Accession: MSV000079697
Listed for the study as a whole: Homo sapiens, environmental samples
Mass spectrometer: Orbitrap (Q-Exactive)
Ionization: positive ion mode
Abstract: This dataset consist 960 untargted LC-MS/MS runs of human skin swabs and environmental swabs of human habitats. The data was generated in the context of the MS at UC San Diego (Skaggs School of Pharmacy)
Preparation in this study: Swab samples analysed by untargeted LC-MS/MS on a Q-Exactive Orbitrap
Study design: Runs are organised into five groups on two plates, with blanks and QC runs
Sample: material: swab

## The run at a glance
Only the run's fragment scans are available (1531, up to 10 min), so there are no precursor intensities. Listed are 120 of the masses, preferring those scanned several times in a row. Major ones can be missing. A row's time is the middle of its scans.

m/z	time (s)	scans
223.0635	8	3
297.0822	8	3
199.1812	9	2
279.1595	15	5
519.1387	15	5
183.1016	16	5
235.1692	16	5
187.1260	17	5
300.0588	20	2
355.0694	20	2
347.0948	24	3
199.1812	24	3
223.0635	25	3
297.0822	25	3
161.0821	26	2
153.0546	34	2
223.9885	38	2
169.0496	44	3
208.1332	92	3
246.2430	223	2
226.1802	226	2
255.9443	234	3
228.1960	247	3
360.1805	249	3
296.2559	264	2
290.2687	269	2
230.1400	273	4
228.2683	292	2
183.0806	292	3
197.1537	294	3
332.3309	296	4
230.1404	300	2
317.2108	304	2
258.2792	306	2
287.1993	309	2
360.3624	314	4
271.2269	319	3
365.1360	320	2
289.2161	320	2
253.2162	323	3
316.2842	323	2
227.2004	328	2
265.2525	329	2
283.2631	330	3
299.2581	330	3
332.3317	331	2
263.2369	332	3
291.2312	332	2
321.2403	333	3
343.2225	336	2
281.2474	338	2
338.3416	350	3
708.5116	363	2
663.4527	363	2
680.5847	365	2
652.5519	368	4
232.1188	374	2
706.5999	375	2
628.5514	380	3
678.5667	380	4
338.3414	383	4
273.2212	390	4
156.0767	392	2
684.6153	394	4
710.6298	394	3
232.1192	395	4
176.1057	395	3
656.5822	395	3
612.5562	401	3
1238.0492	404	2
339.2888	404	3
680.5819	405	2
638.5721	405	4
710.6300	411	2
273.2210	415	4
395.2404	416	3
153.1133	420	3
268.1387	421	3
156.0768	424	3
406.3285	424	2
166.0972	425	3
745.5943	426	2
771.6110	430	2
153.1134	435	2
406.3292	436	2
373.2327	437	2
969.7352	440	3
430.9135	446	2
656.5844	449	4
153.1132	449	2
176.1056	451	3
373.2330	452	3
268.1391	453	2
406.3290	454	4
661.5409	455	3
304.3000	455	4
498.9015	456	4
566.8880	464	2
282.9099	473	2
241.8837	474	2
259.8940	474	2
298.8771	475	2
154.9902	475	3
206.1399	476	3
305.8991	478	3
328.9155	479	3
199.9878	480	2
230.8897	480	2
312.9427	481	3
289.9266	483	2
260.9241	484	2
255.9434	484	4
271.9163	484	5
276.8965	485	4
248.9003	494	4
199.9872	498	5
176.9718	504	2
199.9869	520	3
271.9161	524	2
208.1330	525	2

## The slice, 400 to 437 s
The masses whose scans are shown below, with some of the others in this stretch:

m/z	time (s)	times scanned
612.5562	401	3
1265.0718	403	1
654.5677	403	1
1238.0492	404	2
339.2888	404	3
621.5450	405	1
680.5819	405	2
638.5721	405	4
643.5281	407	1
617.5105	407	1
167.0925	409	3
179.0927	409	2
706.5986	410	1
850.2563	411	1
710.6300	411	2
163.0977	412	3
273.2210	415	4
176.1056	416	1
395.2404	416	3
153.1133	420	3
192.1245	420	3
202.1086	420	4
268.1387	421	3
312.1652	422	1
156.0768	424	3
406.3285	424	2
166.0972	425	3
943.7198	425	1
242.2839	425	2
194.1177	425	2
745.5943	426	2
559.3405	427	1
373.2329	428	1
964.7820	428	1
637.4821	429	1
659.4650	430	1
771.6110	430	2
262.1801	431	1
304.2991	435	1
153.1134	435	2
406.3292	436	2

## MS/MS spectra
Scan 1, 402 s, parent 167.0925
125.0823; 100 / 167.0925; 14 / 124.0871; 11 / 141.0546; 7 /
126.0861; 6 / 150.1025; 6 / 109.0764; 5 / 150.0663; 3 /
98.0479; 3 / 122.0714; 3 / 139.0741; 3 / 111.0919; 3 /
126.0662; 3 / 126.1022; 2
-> C7H11N4O+; most likely C7H10N4O as [M+H]+. No structure assigned. Likely class: Organonitrogen compounds.
Fragment ions:
  m/z 109.0764 C6H9N2+ loss of CH2N2O
  m/z 124.0871 C6H10N3+ loss of HNCO
  m/z 125.0823 C5H9N4+ loss of C2H2O
  m/z 167.0925 C7H11N4O+ (precursor)
Structure candidates for C7H10N4O [M+H]+, most likely first:
  CC(=O)Nc1nc(C)nc(C)n1 (in silico) (0.06)
  CC(=O)Nc1nnc(C)c(C)n1 (in silico) (0.05)
  N-[6-(methylamino)pyrimidin-4-yl]acetamide, CNc1cc(NC(C)=O)ncn1 (0.04)
  other (0.85)

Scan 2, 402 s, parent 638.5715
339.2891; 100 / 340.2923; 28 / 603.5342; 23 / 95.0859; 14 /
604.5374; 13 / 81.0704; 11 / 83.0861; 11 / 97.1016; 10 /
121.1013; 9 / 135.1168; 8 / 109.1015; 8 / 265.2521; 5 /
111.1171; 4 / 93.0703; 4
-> Level 3: DG 18:1_18:1 | C39H72O5 | [M+NH4]+.
Fragment ions:
  m/z 81.0704 C6H9+
  m/z 83.0861 C6H11+
  m/z 93.0703 C7H9+
  m/z 95.0859 C7H11+
  m/z 97.1016 C7H13+
  m/z 109.1015 C8H13+
  m/z 111.1171 C8H15+
  m/z 121.1013 C9H13+
  m/z 135.1168 C10H15+
  m/z 339.2891 C21H39O3+
  m/z 603.5342 C39H71O4+ loss of H2O + NH3

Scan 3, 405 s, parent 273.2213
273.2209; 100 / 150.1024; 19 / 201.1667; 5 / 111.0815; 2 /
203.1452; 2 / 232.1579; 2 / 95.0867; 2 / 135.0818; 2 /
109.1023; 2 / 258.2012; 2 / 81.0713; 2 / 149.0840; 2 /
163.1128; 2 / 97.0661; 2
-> Ion formula probably C19H29O+.

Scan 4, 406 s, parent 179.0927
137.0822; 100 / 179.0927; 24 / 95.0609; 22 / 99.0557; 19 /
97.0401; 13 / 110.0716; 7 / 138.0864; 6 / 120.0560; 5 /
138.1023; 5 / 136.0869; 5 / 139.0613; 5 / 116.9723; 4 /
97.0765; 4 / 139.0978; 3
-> Ion formula C8H11N4O+; adduct and structure open.
Fragment ions:
  m/z 95.0609 C5H7N2+ loss of C3H4N2O
  m/z 97.0401 C4H5N2O+ loss of C4H6N2
  m/z 99.0557 C4H7N2O+ loss of C4H4N2
  m/z 110.0716 C5H8N3+ loss of C3H3NO
  m/z 120.0560 C6H6N3+ loss of C2H5NO
  m/z 136.0869 C7H10N3+ loss of HNCO
  m/z 137.0822 C6H9N4+ loss of C2H2O
  m/z 139.0613 C5H7N4O+ loss of C3H4
  m/z 179.0927 C8H11N4O+ (precursor)

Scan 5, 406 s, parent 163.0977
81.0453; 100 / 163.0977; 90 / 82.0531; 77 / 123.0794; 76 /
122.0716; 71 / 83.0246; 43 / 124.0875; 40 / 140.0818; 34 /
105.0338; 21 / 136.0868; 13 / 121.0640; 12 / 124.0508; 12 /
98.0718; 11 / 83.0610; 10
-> Ion formula C8H11N4+; adduct and structure open.
Fragment ions:
  m/z 81.0453 C4H5N2+ loss of C4H6N2
  m/z 83.0610 C4H7N2+ loss of C4H4N2
  m/z 98.0718 C4H8N3+ loss of C4H3N
  m/z 121.0640 C6H7N3+•
  m/z 122.0716 C6H8N3+ loss of C2H3N
  m/z 123.0794 C6H9N3+•
  m/z 124.0875 C6H10N3+ loss of C2HN
  m/z 136.0868 C7H10N3+ loss of HCN
  m/z 163.0977 C8H11N4+ (precursor)

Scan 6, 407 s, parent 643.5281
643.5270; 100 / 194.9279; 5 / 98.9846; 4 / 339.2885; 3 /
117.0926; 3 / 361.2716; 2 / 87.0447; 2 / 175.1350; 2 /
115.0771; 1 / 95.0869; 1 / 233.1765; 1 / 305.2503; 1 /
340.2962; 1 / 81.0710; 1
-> Elutes with scan 2, and together they fit one molecule, C39H72O5, as [M+NH4]+ there and [M+Na]+ here. The ion is then C39H72NaO5+.
Fragment ions:
  m/z 81.0710 C6H9+
  m/z 87.0447 C4H7O2+
  m/z 95.0869 C7H11+
  m/z 233.1765 C12H25O4+
  m/z 305.2503 C20H33O2+
  m/z 339.2885 C19H40NaO3+
  m/z 361.2716 C21H38NaO3+
  m/z 643.5270 C39H72NaO5+ (precursor)

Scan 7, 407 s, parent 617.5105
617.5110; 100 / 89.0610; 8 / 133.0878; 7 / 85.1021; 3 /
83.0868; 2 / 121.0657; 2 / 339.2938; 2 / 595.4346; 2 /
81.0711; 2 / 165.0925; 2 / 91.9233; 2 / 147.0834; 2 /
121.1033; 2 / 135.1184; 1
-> Ion formula probably C34H69N2O7+. This ion alone may not settle the call.
Fragment ions:
  m/z 81.0711 C6H9+
  m/z 83.0868 C6H11+
  m/z 85.1021 C6H13+
  m/z 121.0657 C8H9O+
  m/z 135.1184 C10H15+
  m/z 165.0925 C10H13O2+
  m/z 339.2938 C24H37N+•
  m/z 617.5110 C34H69N2O7+ (precursor)

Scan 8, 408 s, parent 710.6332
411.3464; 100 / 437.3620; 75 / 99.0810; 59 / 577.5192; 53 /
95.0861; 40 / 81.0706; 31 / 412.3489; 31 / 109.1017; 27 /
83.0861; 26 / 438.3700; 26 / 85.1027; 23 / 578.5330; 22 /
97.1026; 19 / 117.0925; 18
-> Ion formula C43H84NO6+; adduct and structure open.
Fragment ions:
  m/z 81.0706 C6H9+
  m/z 83.0861 C6H11+
  m/z 95.0861 C7H11+
  m/z 99.0810 C6H11O+
  m/z 109.1017 C8H13+
  m/z 411.3464 C25H47O4+
  m/z 437.3620 C27H49O4+
  m/z 577.5192 C37H69O4+
  m/z 578.5330 C40H68NO+

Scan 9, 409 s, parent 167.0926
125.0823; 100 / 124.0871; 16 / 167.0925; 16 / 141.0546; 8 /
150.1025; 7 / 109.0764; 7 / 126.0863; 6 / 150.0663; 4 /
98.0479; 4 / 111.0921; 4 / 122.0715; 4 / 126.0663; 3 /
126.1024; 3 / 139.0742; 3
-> C7H11N4O+; most likely C7H10N4O as [M+H]+. No structure assigned.
Fragment ions:
  m/z 109.0764 C6H9N2+ loss of CH2N2O
  m/z 124.0871 C6H10N3+ loss of HNCO
  m/z 125.0823 C5H9N4+ loss of C2H2O
  m/z 150.0663 C7H8N3O+ loss of NH3
  m/z 167.0925 C7H11N4O+ (precursor)
Structure candidates for C7H10N4O [M+H]+, most likely first:
  CC(=O)Nc1nc(C)nc(C)n1 (in silico) (0.06)
  CC(=O)Nc1nnc(C)c(C)n1 (in silico) (0.05)
  N-[6-(methylamino)pyrimidin-4-yl]acetamide, CNc1cc(NC(C)=O)ncn1 (0.04)
  other (0.85)

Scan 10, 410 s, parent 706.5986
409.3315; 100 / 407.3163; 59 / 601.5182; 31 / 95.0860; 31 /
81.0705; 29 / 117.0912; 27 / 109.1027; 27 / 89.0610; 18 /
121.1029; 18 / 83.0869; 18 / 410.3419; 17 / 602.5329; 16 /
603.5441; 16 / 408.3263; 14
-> Ion formula probably C43H80NO6+.
Fragment ions:
  m/z 81.0705 C6H9+
  m/z 95.0860 C7H11+
  m/z 117.0912 C6H13O2+
  m/z 407.3163 C25H43O4+
  m/z 408.3263 C25H44O4+•
  m/z 409.3315 C25H45O4+
  m/z 601.5182 C39H69O4+
  m/z 602.5329 C42H68NO+

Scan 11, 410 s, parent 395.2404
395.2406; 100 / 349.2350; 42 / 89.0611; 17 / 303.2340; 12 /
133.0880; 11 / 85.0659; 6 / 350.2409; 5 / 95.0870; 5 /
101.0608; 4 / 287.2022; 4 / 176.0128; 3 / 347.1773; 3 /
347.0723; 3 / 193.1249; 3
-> Ion formula probably C20H36NaO6+. This scan alone may not settle the call.
Fragment ions:
  m/z 85.0659 C5H9O+
  m/z 101.0608 C5H9O2+
  m/z 287.2022 C19H27O2+
  m/z 303.2340 C20H31O2+
  m/z 349.2350 C19H34NaO4+ loss of CH2O2
  m/z 395.2406 C20H36NaO6+ (precursor)

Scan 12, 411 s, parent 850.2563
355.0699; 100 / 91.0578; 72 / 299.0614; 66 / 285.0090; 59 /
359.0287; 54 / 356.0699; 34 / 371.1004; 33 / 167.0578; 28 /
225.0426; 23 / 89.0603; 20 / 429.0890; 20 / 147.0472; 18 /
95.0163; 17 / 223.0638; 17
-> Likely siloxane background ion.

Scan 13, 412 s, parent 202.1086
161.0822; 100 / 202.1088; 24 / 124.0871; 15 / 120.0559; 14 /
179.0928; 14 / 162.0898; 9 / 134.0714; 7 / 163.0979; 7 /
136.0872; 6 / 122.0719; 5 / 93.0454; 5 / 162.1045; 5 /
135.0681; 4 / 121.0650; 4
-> Ion formula C10H12N5+; adduct and structure open.
Fragment ions:
  m/z 93.0454 C5H5N2+
  m/z 120.0559 C6H6N3+ loss of C4H6N2
  m/z 122.0719 C6H8N3+ loss of C4H4N2
  m/z 124.0871 C6H10N3+ loss of C4H2N2
  m/z 134.0714 C7H8N3+ loss of C3H4N2
  m/z 135.0681 C6H7N4+ loss of C4H5N
  m/z 136.0872 C7H10N3+ loss of C3H2N2
  m/z 161.0822 C8H9N4+ loss of C2H3N
  m/z 163.0979 C8H11N4+ loss of C2HN
  m/z 202.1088 C10H12N5+ (precursor)

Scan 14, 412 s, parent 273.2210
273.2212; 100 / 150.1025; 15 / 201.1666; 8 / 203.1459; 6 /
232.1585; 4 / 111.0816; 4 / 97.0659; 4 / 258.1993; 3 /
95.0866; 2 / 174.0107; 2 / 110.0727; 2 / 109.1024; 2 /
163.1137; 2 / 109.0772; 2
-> C19H29O+; most likely C19H28O as [M+H]+. No structure assigned.

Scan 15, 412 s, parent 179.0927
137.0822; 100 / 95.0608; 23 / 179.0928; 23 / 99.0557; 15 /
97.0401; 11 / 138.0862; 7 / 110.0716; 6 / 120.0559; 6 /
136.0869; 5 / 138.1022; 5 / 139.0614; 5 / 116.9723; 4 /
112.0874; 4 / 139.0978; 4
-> Ion formula C8H11N4O+; adduct and structure open.
Fragment ions:
  m/z 95.0608 C5H7N2+ loss of C3H4N2O
  m/z 97.0401 C4H5N2O+ loss of C4H6N2
  m/z 99.0557 C4H7N2O+ loss of C4H4N2
  m/z 110.0716 C5H8N3+ loss of C3H3NO
  m/z 120.0559 C6H6N3+ loss of C2H5NO
  m/z 136.0869 C7H10N3+ loss of HNCO
  m/z 137.0822 C6H9N4+ loss of C2H2O
  m/z 139.0614 C5H7N4O+ loss of C3H4
  m/z 179.0928 C8H11N4O+ (precursor)

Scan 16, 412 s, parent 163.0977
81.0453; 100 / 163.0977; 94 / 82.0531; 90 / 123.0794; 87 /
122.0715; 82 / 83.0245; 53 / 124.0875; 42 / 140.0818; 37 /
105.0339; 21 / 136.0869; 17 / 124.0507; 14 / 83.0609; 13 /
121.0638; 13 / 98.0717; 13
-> Ion formula C8H11N4+; adduct and structure open.
Fragment ions:
  m/z 81.0453 C4H5N2+ loss of C4H6N2
  m/z 83.0609 C4H7N2+ loss of C4H4N2
  m/z 98.0717 C4H8N3+ loss of C4H3N
  m/z 121.0638 C6H7N3+•
  m/z 122.0715 C6H8N3+ loss of C2H3N
  m/z 123.0794 C6H9N3+•
  m/z 124.0875 C6H10N3+ loss of C2HN
  m/z 136.0869 C7H10N3+ loss of HCN
  m/z 163.0977 C8H11N4+ (precursor)

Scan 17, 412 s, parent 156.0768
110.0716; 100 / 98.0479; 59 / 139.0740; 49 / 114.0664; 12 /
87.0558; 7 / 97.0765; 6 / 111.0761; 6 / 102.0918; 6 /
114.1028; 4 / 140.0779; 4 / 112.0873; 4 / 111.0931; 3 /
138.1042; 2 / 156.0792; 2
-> C6H10N3O2+; most likely C6H9N3O2 as [M+H]+. No structure assigned.
Fragment ions:
  m/z 87.0558 C3H7N2O+ loss of C3H3NO
  m/z 97.0765 C5H9N2+ loss of CHNO2
  m/z 110.0716 C5H8N3+ loss of CH2O2
  m/z 114.0664 C4H8N3O+ loss of C2H2O
  m/z 139.0740 C6H9N3O+•
  m/z 156.0792 C6H10N3O2+ (precursor)

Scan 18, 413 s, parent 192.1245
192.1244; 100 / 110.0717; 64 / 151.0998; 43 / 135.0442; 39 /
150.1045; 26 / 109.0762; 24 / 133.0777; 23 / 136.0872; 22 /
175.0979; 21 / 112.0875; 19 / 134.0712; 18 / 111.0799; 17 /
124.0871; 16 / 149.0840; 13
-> Ion formula C9H14N5+; adduct and structure open. This scan alone may not settle the call.

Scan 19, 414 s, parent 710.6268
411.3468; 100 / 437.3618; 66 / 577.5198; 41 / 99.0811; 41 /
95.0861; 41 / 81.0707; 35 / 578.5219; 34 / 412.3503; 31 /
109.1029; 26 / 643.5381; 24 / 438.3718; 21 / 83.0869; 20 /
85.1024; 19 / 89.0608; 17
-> [M+NH4]+ of TG 40:1, C43H80O6 (rule-based lipid annotation).
Fragment ions:
  m/z 81.0707 C6H9+
  m/z 83.0869 C6H11+
  m/z 85.1024 C6H13+
  m/z 95.0861 C7H11+
  m/z 99.0811 C6H11O+
  m/z 411.3468 C25H47O4+
  m/z 577.5198 C37H69O4+

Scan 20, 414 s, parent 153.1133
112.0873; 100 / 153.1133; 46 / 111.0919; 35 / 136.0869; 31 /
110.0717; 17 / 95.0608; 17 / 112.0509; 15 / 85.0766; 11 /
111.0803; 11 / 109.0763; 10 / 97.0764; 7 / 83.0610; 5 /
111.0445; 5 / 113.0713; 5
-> Ion formula C7H13N4+; adduct and structure open.
Fragment ions:
  m/z 83.0610 C4H7N2+ loss of C3H6N2
  m/z 85.0766 C4H9N2+ loss of C3H4N2
  m/z 95.0608 C5H7N2+ loss of C2H6N2
  m/z 97.0764 C5H9N2+ loss of C2H4N2
  m/z 109.0763 C6H9N2+ loss of CH4N2
  m/z 110.0717 C5H8N3+ loss of C2H5N
  m/z 111.0919 C6H11N2+ loss of CH2N2
  m/z 112.0873 C5H10N3+ loss of C2H3N
  m/z 136.0869 C7H10N3+ loss of NH3
  m/z 153.1133 C7H13N4+ (precursor)

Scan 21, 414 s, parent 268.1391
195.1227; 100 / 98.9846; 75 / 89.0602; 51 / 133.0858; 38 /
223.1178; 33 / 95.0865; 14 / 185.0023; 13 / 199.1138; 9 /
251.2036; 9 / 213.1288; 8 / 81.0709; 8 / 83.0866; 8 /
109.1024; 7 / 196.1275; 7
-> Ion formula probably C10H22NO7+. This spectrum alone may not be enough to confirm it.
Fragment ions:
  m/z 81.0709 C6H9+
  m/z 83.0866 C6H11+
  m/z 89.0602 C4H9O2+
  m/z 95.0865 C7H11+
  m/z 109.1024 C8H13+
  m/z 133.0858 C6H13O3+
  m/z 195.1227 C8H19O5+ loss of C2H3NO2
  m/z 223.1178 C9H19O6+ loss of CH3NO

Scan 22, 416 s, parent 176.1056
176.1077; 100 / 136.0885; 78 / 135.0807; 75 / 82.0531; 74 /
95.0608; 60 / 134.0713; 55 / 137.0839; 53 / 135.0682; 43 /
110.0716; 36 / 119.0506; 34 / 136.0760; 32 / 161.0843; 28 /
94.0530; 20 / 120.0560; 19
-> Fragments with one fitting formula: 134.0713 C7H8N3+, 120.0560 C6H6N3+, 110.0716 C5H8N3+. Often a marker: 110.0716 (histidine immonium); isomers are possible.

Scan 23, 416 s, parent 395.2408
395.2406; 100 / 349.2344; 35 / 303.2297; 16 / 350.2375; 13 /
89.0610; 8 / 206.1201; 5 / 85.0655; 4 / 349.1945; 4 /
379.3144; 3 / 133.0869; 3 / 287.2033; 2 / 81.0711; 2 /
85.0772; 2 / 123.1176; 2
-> Ion formula probably C20H36NaO6+. This scan alone may not settle the call.
Fragment ions:
  m/z 81.0711 C6H9+
  m/z 85.0655 C5H9O+
  m/z 89.0610 C4H9O2+
  m/z 123.1176 C9H15+
  m/z 133.0869 C6H13O3+
  m/z 287.2033 C19H27O2+
  m/z 303.2297 C18H32NaO2+ loss of C2H4O4
  m/z 349.2344 C19H34NaO4+ loss of CH2O2
  m/z 395.2406 C20H36NaO6+ (precursor)

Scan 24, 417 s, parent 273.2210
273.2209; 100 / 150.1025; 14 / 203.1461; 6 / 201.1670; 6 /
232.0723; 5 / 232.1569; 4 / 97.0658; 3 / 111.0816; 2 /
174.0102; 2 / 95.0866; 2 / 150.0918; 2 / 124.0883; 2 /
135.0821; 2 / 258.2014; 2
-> C19H29O+; most likely C19H28O as [M+H]+. No structure assigned.

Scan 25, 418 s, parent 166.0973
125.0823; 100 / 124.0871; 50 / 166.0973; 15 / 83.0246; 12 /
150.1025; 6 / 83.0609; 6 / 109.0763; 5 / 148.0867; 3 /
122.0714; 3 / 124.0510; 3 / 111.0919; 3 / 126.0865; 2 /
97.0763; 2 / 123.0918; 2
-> Ion formula C8H12N3O+; adduct and structure open. This scan alone may not settle the call.

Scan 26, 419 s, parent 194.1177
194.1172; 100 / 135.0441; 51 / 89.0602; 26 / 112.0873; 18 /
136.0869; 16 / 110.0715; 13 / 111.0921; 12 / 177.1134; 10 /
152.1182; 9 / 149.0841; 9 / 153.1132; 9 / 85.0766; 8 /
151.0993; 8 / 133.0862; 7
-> Ion formula C11H16NO2+; adduct and structure open.

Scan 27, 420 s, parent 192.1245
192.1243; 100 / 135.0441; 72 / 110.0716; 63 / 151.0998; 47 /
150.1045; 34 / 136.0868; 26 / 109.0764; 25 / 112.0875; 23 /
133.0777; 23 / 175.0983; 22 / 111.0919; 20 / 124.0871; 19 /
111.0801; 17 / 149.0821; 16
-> Ion formula C9H14N5+; adduct and structure open.
Fragment ions:
  m/z 109.0764 C6H9N2+ loss of C3H5N3
  m/z 110.0716 C5H8N3+ loss of C4H6N2
  m/z 111.0919 C6H11N2+ loss of C3H3N3
  m/z 112.0875 C5H10N3+ loss of C4H4N2
  m/z 124.0871 C6H10N3+ loss of C3H4N2
  m/z 136.0868 C7H10N3+ loss of C2H4N2
  m/z 149.0821 C7H9N4+ loss of C2H5N
  m/z 175.0983 C9H11N4+ loss of NH3
  m/z 192.1243 C9H14N5+ (precursor)

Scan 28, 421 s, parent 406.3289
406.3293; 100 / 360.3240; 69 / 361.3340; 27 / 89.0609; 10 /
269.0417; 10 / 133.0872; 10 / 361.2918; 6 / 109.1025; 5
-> Ion formula probably C23H45NNaO3+. This scan alone may not settle the call.
Fragment ions:
  m/z 109.1025 C8H13+
  m/z 360.3240 C22H43NNaO+ loss of CH2O2
  m/z 406.3293 C23H45NNaO3+ (precursor)

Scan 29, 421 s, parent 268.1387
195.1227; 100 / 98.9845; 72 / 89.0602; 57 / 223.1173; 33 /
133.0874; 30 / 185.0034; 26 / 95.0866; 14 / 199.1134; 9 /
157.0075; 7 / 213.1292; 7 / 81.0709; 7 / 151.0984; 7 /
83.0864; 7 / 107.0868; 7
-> Ion formula probably C10H22NO7+. This spectrum alone may not be enough to confirm it.
Fragment ions:
  m/z 81.0709 C6H9+
  m/z 83.0864 C6H11+
  m/z 89.0602 C4H9O2+
  m/z 95.0866 C7H11+
  m/z 107.0868 C8H11+
  m/z 133.0874 C6H13O3+
  m/z 195.1227 C8H19O5+ loss of C2H3NO2
  m/z 223.1173 C9H19O6+ loss of CH3NO

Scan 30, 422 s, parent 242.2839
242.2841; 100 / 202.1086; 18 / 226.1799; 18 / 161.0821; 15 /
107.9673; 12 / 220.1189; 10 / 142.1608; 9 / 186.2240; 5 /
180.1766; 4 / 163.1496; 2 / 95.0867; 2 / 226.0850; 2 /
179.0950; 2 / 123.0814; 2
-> Ion formula probably C16H36N+.

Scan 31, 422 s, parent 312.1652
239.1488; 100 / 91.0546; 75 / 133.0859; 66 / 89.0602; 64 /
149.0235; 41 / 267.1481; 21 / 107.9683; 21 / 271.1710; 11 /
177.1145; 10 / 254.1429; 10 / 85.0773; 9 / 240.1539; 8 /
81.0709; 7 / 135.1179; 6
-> Tentative formulas, best first: C12H26NO8+, score 0.67. The first would be C12H22O8 as [M+NH4]+. If C12H26NO8+: peaks explained: 239.1488 C10H23O6+, 149.0235 C8H5O3+, 135.1179 C10H15+, 133.0859 C6H13O3+, 91.0546 C7H7+, 89.0602 C4H9O2+, 81.0709 C6H9+.

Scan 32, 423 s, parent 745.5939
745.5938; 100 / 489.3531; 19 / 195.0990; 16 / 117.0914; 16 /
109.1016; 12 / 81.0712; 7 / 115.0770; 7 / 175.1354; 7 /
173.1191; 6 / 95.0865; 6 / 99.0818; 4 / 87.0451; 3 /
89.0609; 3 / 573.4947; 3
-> Fragments with one fitting formula: 109.1016 C8H13+, 95.0865 C7H11+, 89.0609 C4H9O2+, 87.0451 C4H7O2+. Often a marker: 89.0609 (polyethylene glycol unit); isomers are possible. Tentative formulas, best first: C41H81N2O9+, score 0.20.

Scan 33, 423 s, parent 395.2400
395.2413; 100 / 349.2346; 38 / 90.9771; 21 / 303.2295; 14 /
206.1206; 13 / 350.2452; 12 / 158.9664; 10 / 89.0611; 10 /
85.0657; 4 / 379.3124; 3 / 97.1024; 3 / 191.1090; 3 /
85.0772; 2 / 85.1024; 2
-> Ion formula probably C20H36NaO6+.
Fragment ions:
  m/z 85.0657 C5H9O+
  m/z 85.1024 C6H13+
  m/z 97.1024 C7H13+
  m/z 303.2295 C18H32NaO2+ loss of C2H4O4
  m/z 349.2346 C19H34NaO4+ loss of CH2O2
  m/z 395.2413 C20H36NaO6+ (precursor)

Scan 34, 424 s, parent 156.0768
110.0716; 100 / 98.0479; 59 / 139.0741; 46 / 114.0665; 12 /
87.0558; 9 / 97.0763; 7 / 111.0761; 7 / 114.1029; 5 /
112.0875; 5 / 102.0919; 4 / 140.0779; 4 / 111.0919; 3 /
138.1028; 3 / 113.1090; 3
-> [M+H]+ of C6H9N3O2, probably histidine, NC(Cc1c[nH]cn1)C(=O)O.
Fragment ions:
  m/z 87.0558 C3H7N2O+ loss of C3H3NO
  m/z 97.0763 C5H9N2+ loss of CHNO2
  m/z 110.0716 C5H8N3+ histidine immonium
  m/z 112.0875 C5H10N3+ loss of CO2
  m/z 114.0665 C4H8N3O+ loss of C2H2O
  m/z 139.0741 C6H9N3O+•
Structure candidates for C6H9N3O2 [M+H]+, most likely first:
  histidine, NC(Cc1c[nH]cn1)C(=O)O (0.75)
  other (0.25)

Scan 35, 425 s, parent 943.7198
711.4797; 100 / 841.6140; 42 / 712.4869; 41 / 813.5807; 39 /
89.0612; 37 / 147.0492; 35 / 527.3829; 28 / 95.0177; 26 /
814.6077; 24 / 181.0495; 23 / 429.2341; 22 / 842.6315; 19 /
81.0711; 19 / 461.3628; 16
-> Fragments with one fitting formula: 81.0711 C6H9+.

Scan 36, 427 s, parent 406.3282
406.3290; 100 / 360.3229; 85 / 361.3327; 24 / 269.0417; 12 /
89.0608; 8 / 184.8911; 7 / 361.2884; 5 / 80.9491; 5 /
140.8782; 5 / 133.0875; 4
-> Ion formula probably C23H45NNaO3+. This scan alone may not settle the call.

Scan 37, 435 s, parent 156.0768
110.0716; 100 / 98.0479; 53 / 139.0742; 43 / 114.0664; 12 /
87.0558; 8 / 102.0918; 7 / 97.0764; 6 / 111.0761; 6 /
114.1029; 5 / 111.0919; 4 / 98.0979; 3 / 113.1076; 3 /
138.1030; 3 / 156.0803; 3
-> C6H10N3O2+; most likely C6H9N3O2 as [M+H]+. No structure assigned.
Fragment ions:
  m/z 87.0558 C3H7N2O+ loss of C3H3NO
  m/z 97.0764 C5H9N2+ loss of CHNO2
  m/z 110.0716 C5H8N3+ loss of CH2O2
  m/z 114.0664 C4H8N3O+ loss of C2H2O
  m/z 139.0742 C6H9N3O+•

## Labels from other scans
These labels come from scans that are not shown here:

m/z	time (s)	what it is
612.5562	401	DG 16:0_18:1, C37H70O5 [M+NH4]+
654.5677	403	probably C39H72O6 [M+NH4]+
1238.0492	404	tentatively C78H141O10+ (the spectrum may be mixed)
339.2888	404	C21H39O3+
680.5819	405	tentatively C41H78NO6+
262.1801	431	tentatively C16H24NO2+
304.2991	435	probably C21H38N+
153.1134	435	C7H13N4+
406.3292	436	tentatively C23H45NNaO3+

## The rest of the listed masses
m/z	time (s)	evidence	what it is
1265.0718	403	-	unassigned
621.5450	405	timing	probably [M+H]+ of the molecule that gives 638.5721 (DG 18:1_18:1)
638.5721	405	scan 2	DG 18:1_18:1, C39H72O5 [M+NH4]+
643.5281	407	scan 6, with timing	probably [M+Na]+ of the molecule that gives 638.5721 (DG 18:1_18:1)
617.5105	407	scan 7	tentatively C34H69N2O7+
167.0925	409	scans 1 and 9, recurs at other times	probably C7H10N4O [M+H]+ (perhaps background, or a peak's tail)
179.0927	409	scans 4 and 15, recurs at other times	C8H11N4O+ (perhaps background, or a peak's tail)
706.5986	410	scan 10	tentatively C43H80NO6+
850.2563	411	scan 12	probably a siloxane background ion
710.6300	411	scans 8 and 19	TG 40:1, C43H80O6 [M+NH4]+
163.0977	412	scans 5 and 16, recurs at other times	C8H11N4+ (perhaps background, or a peak's tail)
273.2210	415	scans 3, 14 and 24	probably C19H28O [M+H]+
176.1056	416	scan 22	unassigned
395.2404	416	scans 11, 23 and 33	tentatively C20H36NaO6+
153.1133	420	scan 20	C7H13N4+
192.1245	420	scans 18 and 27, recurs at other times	probably C9H14N5+ (perhaps background, or a peak's tail)
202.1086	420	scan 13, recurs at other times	C10H12N5+ (perhaps background, or a peak's tail)
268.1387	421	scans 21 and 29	tentatively C10H22NO7+
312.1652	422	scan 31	unassigned
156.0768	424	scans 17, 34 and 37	likely histidine, C6H9N3O2 [M+H]+
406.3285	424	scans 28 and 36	tentatively C23H45NNaO3+
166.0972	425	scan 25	probably C8H12N3O+
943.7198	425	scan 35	unassigned
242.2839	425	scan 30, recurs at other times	tentatively C16H36N+ (perhaps background, or a peak's tail)
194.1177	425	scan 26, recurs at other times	probably C11H16NO2+ (perhaps background, or a peak's tail)
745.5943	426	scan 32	unassigned
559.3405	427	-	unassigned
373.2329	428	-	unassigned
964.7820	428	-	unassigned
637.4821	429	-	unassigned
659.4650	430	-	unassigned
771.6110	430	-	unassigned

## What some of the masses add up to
- At 405 s, 3 masses probably come from one molecule, DG 18:1_18:1 (C39H72O5): 638.5721 [M+NH4]+, 621.5450 [M+H]+ and 643.5281 [M+Na]+.